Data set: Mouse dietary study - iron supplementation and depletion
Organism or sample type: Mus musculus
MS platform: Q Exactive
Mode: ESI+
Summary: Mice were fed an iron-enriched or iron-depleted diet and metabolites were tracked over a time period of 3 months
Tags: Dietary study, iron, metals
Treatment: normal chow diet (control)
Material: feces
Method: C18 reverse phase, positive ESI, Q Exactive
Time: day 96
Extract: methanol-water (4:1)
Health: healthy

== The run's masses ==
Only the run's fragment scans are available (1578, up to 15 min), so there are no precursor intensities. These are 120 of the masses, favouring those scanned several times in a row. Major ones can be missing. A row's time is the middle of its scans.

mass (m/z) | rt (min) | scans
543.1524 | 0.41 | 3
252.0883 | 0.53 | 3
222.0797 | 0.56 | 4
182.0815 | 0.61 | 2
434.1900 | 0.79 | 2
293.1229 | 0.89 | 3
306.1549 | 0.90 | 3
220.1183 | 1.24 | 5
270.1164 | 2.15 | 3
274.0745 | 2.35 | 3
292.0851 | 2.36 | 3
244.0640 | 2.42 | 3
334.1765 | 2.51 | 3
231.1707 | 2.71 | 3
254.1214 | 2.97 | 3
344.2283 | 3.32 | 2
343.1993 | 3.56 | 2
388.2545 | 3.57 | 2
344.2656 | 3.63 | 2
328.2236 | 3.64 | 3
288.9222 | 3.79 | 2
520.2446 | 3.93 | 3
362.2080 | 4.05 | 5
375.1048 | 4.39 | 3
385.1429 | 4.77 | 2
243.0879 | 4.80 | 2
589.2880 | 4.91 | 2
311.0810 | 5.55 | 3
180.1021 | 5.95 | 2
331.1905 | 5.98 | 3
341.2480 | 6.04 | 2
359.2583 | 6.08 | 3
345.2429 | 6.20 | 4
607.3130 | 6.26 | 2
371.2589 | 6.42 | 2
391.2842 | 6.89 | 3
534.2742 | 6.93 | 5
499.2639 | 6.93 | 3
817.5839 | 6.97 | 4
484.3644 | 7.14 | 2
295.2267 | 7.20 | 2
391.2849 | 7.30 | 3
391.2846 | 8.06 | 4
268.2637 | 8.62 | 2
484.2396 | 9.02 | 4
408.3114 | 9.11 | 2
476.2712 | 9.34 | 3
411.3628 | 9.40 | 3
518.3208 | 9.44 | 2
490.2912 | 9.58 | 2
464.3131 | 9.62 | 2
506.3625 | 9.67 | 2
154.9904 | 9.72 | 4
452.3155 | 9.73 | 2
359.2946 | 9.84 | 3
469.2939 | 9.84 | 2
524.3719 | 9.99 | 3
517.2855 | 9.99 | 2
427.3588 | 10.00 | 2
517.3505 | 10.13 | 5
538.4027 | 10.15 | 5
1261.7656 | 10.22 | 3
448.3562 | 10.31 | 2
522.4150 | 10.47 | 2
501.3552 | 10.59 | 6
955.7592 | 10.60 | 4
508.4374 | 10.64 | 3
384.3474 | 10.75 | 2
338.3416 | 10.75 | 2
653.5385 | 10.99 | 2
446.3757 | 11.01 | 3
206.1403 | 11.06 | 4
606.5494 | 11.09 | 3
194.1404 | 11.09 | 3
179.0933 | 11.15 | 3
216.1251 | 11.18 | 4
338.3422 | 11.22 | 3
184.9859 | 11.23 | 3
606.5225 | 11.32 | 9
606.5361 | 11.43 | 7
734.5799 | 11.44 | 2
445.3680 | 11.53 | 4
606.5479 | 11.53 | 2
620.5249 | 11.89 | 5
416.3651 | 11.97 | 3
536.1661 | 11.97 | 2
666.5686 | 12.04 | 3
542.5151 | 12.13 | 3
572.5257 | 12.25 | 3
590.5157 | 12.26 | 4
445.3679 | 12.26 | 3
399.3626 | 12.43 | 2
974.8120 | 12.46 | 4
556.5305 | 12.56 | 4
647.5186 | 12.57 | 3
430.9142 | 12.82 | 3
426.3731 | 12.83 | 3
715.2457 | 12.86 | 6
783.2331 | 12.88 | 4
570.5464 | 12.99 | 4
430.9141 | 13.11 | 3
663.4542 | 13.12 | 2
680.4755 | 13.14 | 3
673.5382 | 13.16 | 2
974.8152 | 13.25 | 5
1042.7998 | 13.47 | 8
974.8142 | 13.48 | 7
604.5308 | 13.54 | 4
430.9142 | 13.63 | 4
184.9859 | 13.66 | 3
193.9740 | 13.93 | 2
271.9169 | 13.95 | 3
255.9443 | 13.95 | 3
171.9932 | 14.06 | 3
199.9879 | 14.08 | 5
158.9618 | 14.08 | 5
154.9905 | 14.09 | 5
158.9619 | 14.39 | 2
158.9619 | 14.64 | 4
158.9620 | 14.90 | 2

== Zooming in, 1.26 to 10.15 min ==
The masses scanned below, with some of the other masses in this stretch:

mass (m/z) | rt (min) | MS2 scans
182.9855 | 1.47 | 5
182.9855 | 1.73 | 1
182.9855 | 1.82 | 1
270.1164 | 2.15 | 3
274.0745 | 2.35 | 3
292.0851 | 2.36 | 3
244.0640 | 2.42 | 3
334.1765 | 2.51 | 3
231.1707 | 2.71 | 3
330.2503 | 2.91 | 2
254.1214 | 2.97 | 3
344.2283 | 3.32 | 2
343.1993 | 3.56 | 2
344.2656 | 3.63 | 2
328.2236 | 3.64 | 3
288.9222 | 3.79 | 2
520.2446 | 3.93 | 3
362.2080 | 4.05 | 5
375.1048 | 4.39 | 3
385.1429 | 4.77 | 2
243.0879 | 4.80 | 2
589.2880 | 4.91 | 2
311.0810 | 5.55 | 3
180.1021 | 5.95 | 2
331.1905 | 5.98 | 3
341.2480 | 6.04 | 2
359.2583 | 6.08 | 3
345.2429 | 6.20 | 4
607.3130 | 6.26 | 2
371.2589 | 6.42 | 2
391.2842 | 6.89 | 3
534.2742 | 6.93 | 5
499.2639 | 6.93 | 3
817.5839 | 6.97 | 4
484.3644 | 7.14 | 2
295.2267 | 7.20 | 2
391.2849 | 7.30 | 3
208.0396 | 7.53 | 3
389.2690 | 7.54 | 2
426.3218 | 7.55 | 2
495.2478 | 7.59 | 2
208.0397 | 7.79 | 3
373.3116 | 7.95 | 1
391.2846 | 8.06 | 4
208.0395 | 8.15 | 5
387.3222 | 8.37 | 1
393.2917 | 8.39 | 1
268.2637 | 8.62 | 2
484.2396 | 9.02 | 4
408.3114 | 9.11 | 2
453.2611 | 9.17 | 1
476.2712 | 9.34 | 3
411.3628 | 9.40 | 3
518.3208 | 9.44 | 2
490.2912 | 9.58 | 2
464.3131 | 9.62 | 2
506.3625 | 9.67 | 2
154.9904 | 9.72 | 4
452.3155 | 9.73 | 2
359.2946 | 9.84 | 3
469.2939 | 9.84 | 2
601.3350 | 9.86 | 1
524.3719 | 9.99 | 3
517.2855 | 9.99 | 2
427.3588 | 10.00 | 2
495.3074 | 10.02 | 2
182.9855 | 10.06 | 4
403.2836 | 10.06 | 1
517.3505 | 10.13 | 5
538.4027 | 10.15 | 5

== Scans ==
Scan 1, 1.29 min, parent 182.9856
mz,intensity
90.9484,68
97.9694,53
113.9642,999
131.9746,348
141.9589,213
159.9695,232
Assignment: Reads as inorganic or metal-containing ion. Estimated probability 0.80.

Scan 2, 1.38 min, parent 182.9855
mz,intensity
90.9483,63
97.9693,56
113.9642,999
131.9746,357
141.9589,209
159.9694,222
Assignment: Reads as inorganic or metal-containing ion. Estimated probability 0.80.

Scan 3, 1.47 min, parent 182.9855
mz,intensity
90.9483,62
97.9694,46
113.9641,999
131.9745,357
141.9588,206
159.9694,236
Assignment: Reads as inorganic or metal-containing ion. Estimated probability 0.80.

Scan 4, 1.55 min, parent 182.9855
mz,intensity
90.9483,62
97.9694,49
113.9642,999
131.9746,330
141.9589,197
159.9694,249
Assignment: Reads as inorganic or metal-containing ion. Estimated probability 0.80.

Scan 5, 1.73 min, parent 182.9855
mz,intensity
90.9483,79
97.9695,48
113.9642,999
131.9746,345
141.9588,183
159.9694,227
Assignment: Reads as inorganic or metal-containing ion. Estimated probability 0.80.

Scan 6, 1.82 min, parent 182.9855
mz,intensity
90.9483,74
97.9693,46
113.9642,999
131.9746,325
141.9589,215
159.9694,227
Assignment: Reads as inorganic or metal-containing ion. Estimated probability 0.80.

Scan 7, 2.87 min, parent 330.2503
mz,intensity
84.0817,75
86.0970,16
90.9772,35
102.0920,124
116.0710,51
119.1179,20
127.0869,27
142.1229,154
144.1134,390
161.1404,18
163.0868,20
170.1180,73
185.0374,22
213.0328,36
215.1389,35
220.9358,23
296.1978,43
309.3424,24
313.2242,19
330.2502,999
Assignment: Likely formula C15H31N5O3 ([M+H]+, ion C15H32N5O3+). Estimated probability 0.77. Class: Carboxylic acids and derivatives.
Chance of each structure for C15H31N5O3 [M+H]+: 0.15 CCCC(=O)NC(C(=O)NC(CO)CCCNC(=N)N)C(C)C (in silico); 0.03 CC(C)C(=O)NC(C(=O)NC(CO)CCCNC(=N)N)C(C)C (in silico); 0.82 something else
Peak assignments: m/z 84.0817 C5H10N+; m/z 86.0970 C5H12N+; m/z 102.0920 C5H12NO+; m/z 116.0710 C5H10NO2+; m/z 119.1179 C5H15N2O+; m/z 127.0869 C6H11N2O+; m/z 142.1229 C8H16NO+; m/z 144.1134 C6H14N3O+; m/z 161.1404 C6H17N4O+; m/z 163.0868 C9H11N2O+; m/z 170.1180 C9H16NO2+; m/z 215.1389 C10H19N2O3+; m/z 313.2242 C15H29N4O3+; m/z 330.2502 precursor

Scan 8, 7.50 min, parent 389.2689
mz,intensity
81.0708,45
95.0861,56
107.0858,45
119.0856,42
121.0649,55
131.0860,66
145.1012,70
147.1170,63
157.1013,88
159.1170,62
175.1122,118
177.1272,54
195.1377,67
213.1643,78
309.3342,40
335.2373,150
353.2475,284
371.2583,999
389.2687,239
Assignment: The ion is C24H37O4+. Estimated probability 0.97. Class: Steroids and steroid derivatives. A better scan would help confirm this.
Peak assignments: m/z 81.0708 C6H9+; m/z 95.0861 C7H11+; m/z 107.0858 C8H11+; m/z 119.0856 C9H11+; m/z 121.0649 C8H9O+; m/z 131.0860 C10H11+; m/z 145.1012 C11H13+; m/z 147.1170 C11H15+; m/z 157.1013 C12H13+; m/z 159.1170 C12H15+; m/z 175.1122 C12H15O+; m/z 177.1272 C12H17O+; m/z 195.1377 C12H19O2+; m/z 213.1643 C16H21+; m/z 335.2373 C24H31O+; m/z 353.2475 C24H33O2+; m/z 371.2583 C24H35O3+; m/z 389.2687 precursor

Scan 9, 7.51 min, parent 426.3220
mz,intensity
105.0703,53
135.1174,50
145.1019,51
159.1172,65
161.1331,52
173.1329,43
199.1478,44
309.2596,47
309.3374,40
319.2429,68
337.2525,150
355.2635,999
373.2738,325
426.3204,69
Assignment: [M+NH4]+ of C24H40O5, probably Muricholic acid, CC(CCC(=O)O)C1CCC2C3C(O)C(O)C4CC(O)CCC4(C)C3CCC12C. Estimated probability 0.72. Class: Steroids and steroid derivatives.
Chance of each structure for C24H40O5 [M+NH4]+: 0.72 Muricholic acid, CC(CCC(=O)O)C1CCC2C3C(O)C(O)C4CC(O)CCC4(C)C3CCC12C; 0.05 CC(CCC(=O)O)C1CCC2C3C(O)CC4CC(O)CCC4(C)C3C(O)CC12C; 0.23 something else
Peak assignments: m/z 105.0703 C8H9+; m/z 135.1174 C10H15+; m/z 145.1019 C11H13+; m/z 159.1172 C12H15+; m/z 161.1331 C12H17+; m/z 173.1329 C13H17+; m/z 309.2596 C23H33+; m/z 337.2525 C24H33O+; m/z 355.2635 C24H35O2+; m/z 373.2738 C24H37O3+; m/z 426.3204 precursor

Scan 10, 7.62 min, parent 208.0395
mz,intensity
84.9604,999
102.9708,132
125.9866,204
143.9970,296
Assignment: Probably not a sample metabolite as such: calcium adduct ion, CaC7H10N3O2+. Estimated probability 0.80.

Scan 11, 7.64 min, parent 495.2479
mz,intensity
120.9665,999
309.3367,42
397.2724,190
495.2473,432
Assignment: Tentative composition C24H41NaO7P+. Another ion of the same compound would help confirm this. Much of the strong signal is not assigned to this ion.

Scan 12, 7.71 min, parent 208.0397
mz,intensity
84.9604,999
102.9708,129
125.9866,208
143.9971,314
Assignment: Probably not a sample metabolite as such: calcium adduct ion, CaC7H10N3O2+. Estimated probability 0.80.

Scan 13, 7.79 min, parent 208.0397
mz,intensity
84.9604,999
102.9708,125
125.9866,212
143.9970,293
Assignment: Probably not a sample metabolite as such: calcium adduct ion, CaC7H10N3O2+. Estimated probability 0.80.

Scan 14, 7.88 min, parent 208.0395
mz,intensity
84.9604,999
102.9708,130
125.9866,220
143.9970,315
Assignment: Probably not a sample metabolite as such: calcium adduct ion, CaC7H10N3O2+. Estimated probability 0.80.

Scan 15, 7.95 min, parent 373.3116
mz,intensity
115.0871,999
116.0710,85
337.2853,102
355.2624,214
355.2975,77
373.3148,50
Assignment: By mass alone: 116.0710 C5H10NO2+, 115.0871 C5H11N2O+. No confident formula. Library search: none.

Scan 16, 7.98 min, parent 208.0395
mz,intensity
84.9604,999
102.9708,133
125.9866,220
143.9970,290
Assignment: Probably not a sample metabolite as such: calcium adduct ion, CaC7H10N3O2+. Estimated probability 0.80.

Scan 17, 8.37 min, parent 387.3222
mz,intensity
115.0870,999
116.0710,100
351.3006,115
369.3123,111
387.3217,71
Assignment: [M+H]+ of C21H42N2O4; a weak lead is 3-hydroxyhexadecanoyl ornithine, CCCCCCCCCCCCCC(O)CC(=O)NC(CCCN)C(=O)O or something close to it. Estimated probability 0.55. Class: Carboxylic acids and derivatives.
Peak assignments: m/z 115.0870 C5H11N2O+; m/z 116.0710 C5H10NO2+; m/z 351.3006 C21H39N2O2+; m/z 369.3123 C21H41N2O3+; m/z 387.3217 precursor

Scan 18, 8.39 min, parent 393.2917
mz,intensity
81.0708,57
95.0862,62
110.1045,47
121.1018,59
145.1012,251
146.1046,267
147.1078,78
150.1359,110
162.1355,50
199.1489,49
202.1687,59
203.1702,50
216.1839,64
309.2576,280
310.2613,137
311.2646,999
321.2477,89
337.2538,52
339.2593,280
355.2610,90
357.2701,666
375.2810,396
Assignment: Tentative composition C24H39O4+. The selected precursor is its M+2 isotope peak.

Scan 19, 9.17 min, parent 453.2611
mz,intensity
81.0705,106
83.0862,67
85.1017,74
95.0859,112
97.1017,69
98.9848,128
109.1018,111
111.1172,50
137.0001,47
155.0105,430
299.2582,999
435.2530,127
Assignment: Tentative composition C21H42O8P+. Estimated probability 0.70. Class: Glycerophospholipids.
Peak assignments: m/z 81.0705 C6H9+; m/z 83.0862 C6H11+; m/z 85.1017 C6H13+; m/z 95.0859 C7H11+; m/z 97.1017 C7H13+; m/z 98.9848 H4O4P+; m/z 109.1018 C8H13+; m/z 111.1172 C8H15+; m/z 137.0001 C3H6O4P+; m/z 155.0105 C3H8O5P+; m/z 299.2582 C18H35O3+; m/z 435.2530 C21H40O7P+

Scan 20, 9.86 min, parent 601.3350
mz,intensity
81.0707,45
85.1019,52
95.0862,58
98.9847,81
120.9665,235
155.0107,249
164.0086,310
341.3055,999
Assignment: Probably LPI 18:0, C27H53O12P, as [M+H]+. Estimated probability 0.73.
Peak assignments: m/z 81.0707 C6H9+; m/z 85.1019 C6H13+; m/z 95.0862 C7H11+; m/z 98.9847 H4O4P+; m/z 155.0107 C3H8O5P+; m/z 341.3055 C21H41O3+

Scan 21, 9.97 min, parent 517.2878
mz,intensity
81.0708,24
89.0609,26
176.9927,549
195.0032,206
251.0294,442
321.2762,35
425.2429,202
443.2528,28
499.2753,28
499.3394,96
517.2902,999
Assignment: Tentatively the lipid LPG O-18:2 (C24H47O8P, [M+Na]+). Estimated probability 0.65.
Peak assignments: m/z 81.0708 C6H9+; m/z 89.0609 C4H9O2+; m/z 176.9927 C3H7NaO5P+; m/z 195.0032 C3H9NaO6P+; m/z 251.0294 C6H13NaO7P+; m/z 425.2429 C21H39NaO5P+; m/z 517.2902 precursor

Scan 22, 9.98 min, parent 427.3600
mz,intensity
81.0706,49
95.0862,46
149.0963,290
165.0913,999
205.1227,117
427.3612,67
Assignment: Tentative formulas, best first: C26H51O2S+, score 0.50. Under C26H51O2S+: assigned ions: 149.0963 C10H13O+, 95.0862 C7H11+, 81.0706 C6H9+. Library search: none.

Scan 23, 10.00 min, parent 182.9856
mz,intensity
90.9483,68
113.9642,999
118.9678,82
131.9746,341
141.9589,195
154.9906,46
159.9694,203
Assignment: Reads as inorganic or metal-containing ion. Estimated probability 0.80.

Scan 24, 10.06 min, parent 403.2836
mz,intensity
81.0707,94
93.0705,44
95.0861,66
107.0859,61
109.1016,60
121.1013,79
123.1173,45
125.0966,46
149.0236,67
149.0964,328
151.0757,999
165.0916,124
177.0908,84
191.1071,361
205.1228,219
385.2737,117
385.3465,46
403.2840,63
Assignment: Likely formula C25H38O4 ([M+H]+, ion C25H39O4+). Estimated probability 0.76. Class: Prenol lipids.
Peak assignments: m/z 81.0707 C6H9+; m/z 93.0705 C7H9+; m/z 95.0861 C7H11+; m/z 107.0859 C8H11+; m/z 109.1016 C8H13+; m/z 121.1013 C9H13+; m/z 123.1173 C9H15+; m/z 125.0966 C8H13O+; m/z 149.0236 C8H5O3+; m/z 149.0964 C10H13O+; m/z 151.0757 C9H11O2+; m/z 165.0916 C10H13O2+; m/z 177.0908 C11H13O2+; m/z 191.1071 C12H15O2+; m/z 205.1228 C13H17O2+; m/z 385.2737 C25H37O3+; m/z 403.2840 precursor

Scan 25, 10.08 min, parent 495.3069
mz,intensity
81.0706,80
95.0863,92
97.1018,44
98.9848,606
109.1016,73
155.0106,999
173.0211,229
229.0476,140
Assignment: Likely formula C24H47O8P ([M+H]+, ion C24H48O8P+). Estimated probability 0.99. Class: Glycerophospholipids.
Peak assignments: m/z 81.0706 C6H9+; m/z 95.0863 C7H11+; m/z 97.1018 C7H13+; m/z 98.9848 H4O4P+; m/z 109.1016 C8H13+; m/z 155.0106 C3H8O5P+; m/z 173.0211 C3H10O6P+; m/z 229.0476 C6H14O7P+

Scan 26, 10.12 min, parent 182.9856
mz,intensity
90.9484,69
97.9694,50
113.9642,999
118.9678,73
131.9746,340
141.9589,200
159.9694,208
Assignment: Reads as inorganic or metal-containing ion. Estimated probability 0.80.

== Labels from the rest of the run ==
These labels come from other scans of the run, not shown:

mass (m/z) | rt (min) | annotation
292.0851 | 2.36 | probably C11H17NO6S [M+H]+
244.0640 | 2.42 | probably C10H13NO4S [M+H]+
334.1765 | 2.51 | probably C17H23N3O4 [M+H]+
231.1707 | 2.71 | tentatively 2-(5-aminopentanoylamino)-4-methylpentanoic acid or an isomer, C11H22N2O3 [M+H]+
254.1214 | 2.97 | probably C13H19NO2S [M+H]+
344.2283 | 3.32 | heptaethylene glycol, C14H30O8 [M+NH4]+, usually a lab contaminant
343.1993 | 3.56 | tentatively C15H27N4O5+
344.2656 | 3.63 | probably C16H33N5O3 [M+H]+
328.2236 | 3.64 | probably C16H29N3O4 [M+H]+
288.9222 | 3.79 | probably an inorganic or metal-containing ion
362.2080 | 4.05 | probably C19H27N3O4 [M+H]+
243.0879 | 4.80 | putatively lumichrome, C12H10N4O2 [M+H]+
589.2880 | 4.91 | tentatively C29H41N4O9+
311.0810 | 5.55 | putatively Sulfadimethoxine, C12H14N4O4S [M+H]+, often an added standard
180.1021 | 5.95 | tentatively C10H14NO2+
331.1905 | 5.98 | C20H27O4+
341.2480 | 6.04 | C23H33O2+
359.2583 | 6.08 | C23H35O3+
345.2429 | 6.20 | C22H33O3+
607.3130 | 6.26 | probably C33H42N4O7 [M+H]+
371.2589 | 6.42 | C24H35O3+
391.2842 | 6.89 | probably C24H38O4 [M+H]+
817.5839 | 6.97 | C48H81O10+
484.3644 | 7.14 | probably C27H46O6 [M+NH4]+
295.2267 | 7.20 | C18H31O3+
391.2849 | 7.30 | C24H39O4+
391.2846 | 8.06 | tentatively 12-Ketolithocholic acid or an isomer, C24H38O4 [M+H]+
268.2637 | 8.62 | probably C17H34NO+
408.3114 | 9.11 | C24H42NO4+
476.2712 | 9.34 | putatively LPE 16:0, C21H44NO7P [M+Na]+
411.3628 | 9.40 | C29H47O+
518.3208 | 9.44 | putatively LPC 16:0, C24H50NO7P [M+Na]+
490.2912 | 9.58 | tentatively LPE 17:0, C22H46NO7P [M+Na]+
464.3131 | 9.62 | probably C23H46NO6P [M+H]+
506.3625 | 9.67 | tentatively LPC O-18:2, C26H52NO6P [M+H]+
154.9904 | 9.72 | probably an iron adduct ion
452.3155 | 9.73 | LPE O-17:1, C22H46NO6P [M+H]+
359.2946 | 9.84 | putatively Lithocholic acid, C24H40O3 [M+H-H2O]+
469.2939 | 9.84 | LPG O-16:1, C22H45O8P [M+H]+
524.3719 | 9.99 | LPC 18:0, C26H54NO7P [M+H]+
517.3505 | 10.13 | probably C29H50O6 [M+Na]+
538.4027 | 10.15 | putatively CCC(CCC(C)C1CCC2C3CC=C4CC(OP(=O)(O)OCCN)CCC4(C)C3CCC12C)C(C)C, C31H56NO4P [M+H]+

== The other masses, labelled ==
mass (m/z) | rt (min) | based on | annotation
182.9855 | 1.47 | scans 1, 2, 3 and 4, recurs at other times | probably an inorganic or metal-containing ion (perhaps background, or a peak's tail)
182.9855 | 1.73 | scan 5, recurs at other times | probably an inorganic or metal-containing ion (perhaps background, or a peak's tail)
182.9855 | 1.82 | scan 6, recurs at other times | probably an inorganic or metal-containing ion (perhaps background, or a peak's tail)
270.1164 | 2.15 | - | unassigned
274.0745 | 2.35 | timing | probably [M+H-H2O]+ of the molecule that gives 292.0851 (C11H17NO6S)
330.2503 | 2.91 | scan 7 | probably C15H31N5O3 [M+H]+
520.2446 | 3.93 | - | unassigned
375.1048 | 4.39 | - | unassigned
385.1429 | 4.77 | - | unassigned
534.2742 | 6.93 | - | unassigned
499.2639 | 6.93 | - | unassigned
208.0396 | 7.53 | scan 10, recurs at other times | probably a calcium adduct ion (perhaps background, or a peak's tail)
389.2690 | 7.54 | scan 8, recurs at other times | probably C24H37O4+ (perhaps background, or a peak's tail)
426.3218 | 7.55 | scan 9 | likely Muricholic acid, C24H40O5 [M+NH4]+
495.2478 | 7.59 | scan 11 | tentatively C24H41NaO7P+ (the spectrum may be mixed)
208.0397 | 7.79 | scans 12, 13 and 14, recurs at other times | probably a calcium adduct ion (perhaps background, or a peak's tail)
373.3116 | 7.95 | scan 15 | unassigned
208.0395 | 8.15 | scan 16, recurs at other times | probably a calcium adduct ion (perhaps background, or a peak's tail)
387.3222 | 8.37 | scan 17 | tentatively 3-hydroxyhexadecanoyl ornithine or an isomer, C21H42N2O4 [M+H]+
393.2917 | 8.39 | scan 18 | perhaps an isotope peak of C24H39O4+
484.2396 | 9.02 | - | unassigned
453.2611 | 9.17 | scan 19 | tentatively C21H42O8P+
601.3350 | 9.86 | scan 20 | likely LPI 18:0, C27H53O12P [M+H]+
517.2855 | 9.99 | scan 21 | tentatively LPG O-18:2, C24H47O8P [M+Na]+
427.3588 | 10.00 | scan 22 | unassigned
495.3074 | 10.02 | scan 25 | probably C24H47O8P [M+H]+
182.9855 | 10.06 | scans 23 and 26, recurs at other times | probably an inorganic or metal-containing ion (perhaps background, or a peak's tail)
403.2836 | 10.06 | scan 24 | probably C25H38O4 [M+H]+

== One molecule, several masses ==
- At 2.36 min, 2 masses probably come from one molecule, C11H17NO6S: 292.0851 [M+H]+ and 274.0745 [M+H-H2O]+.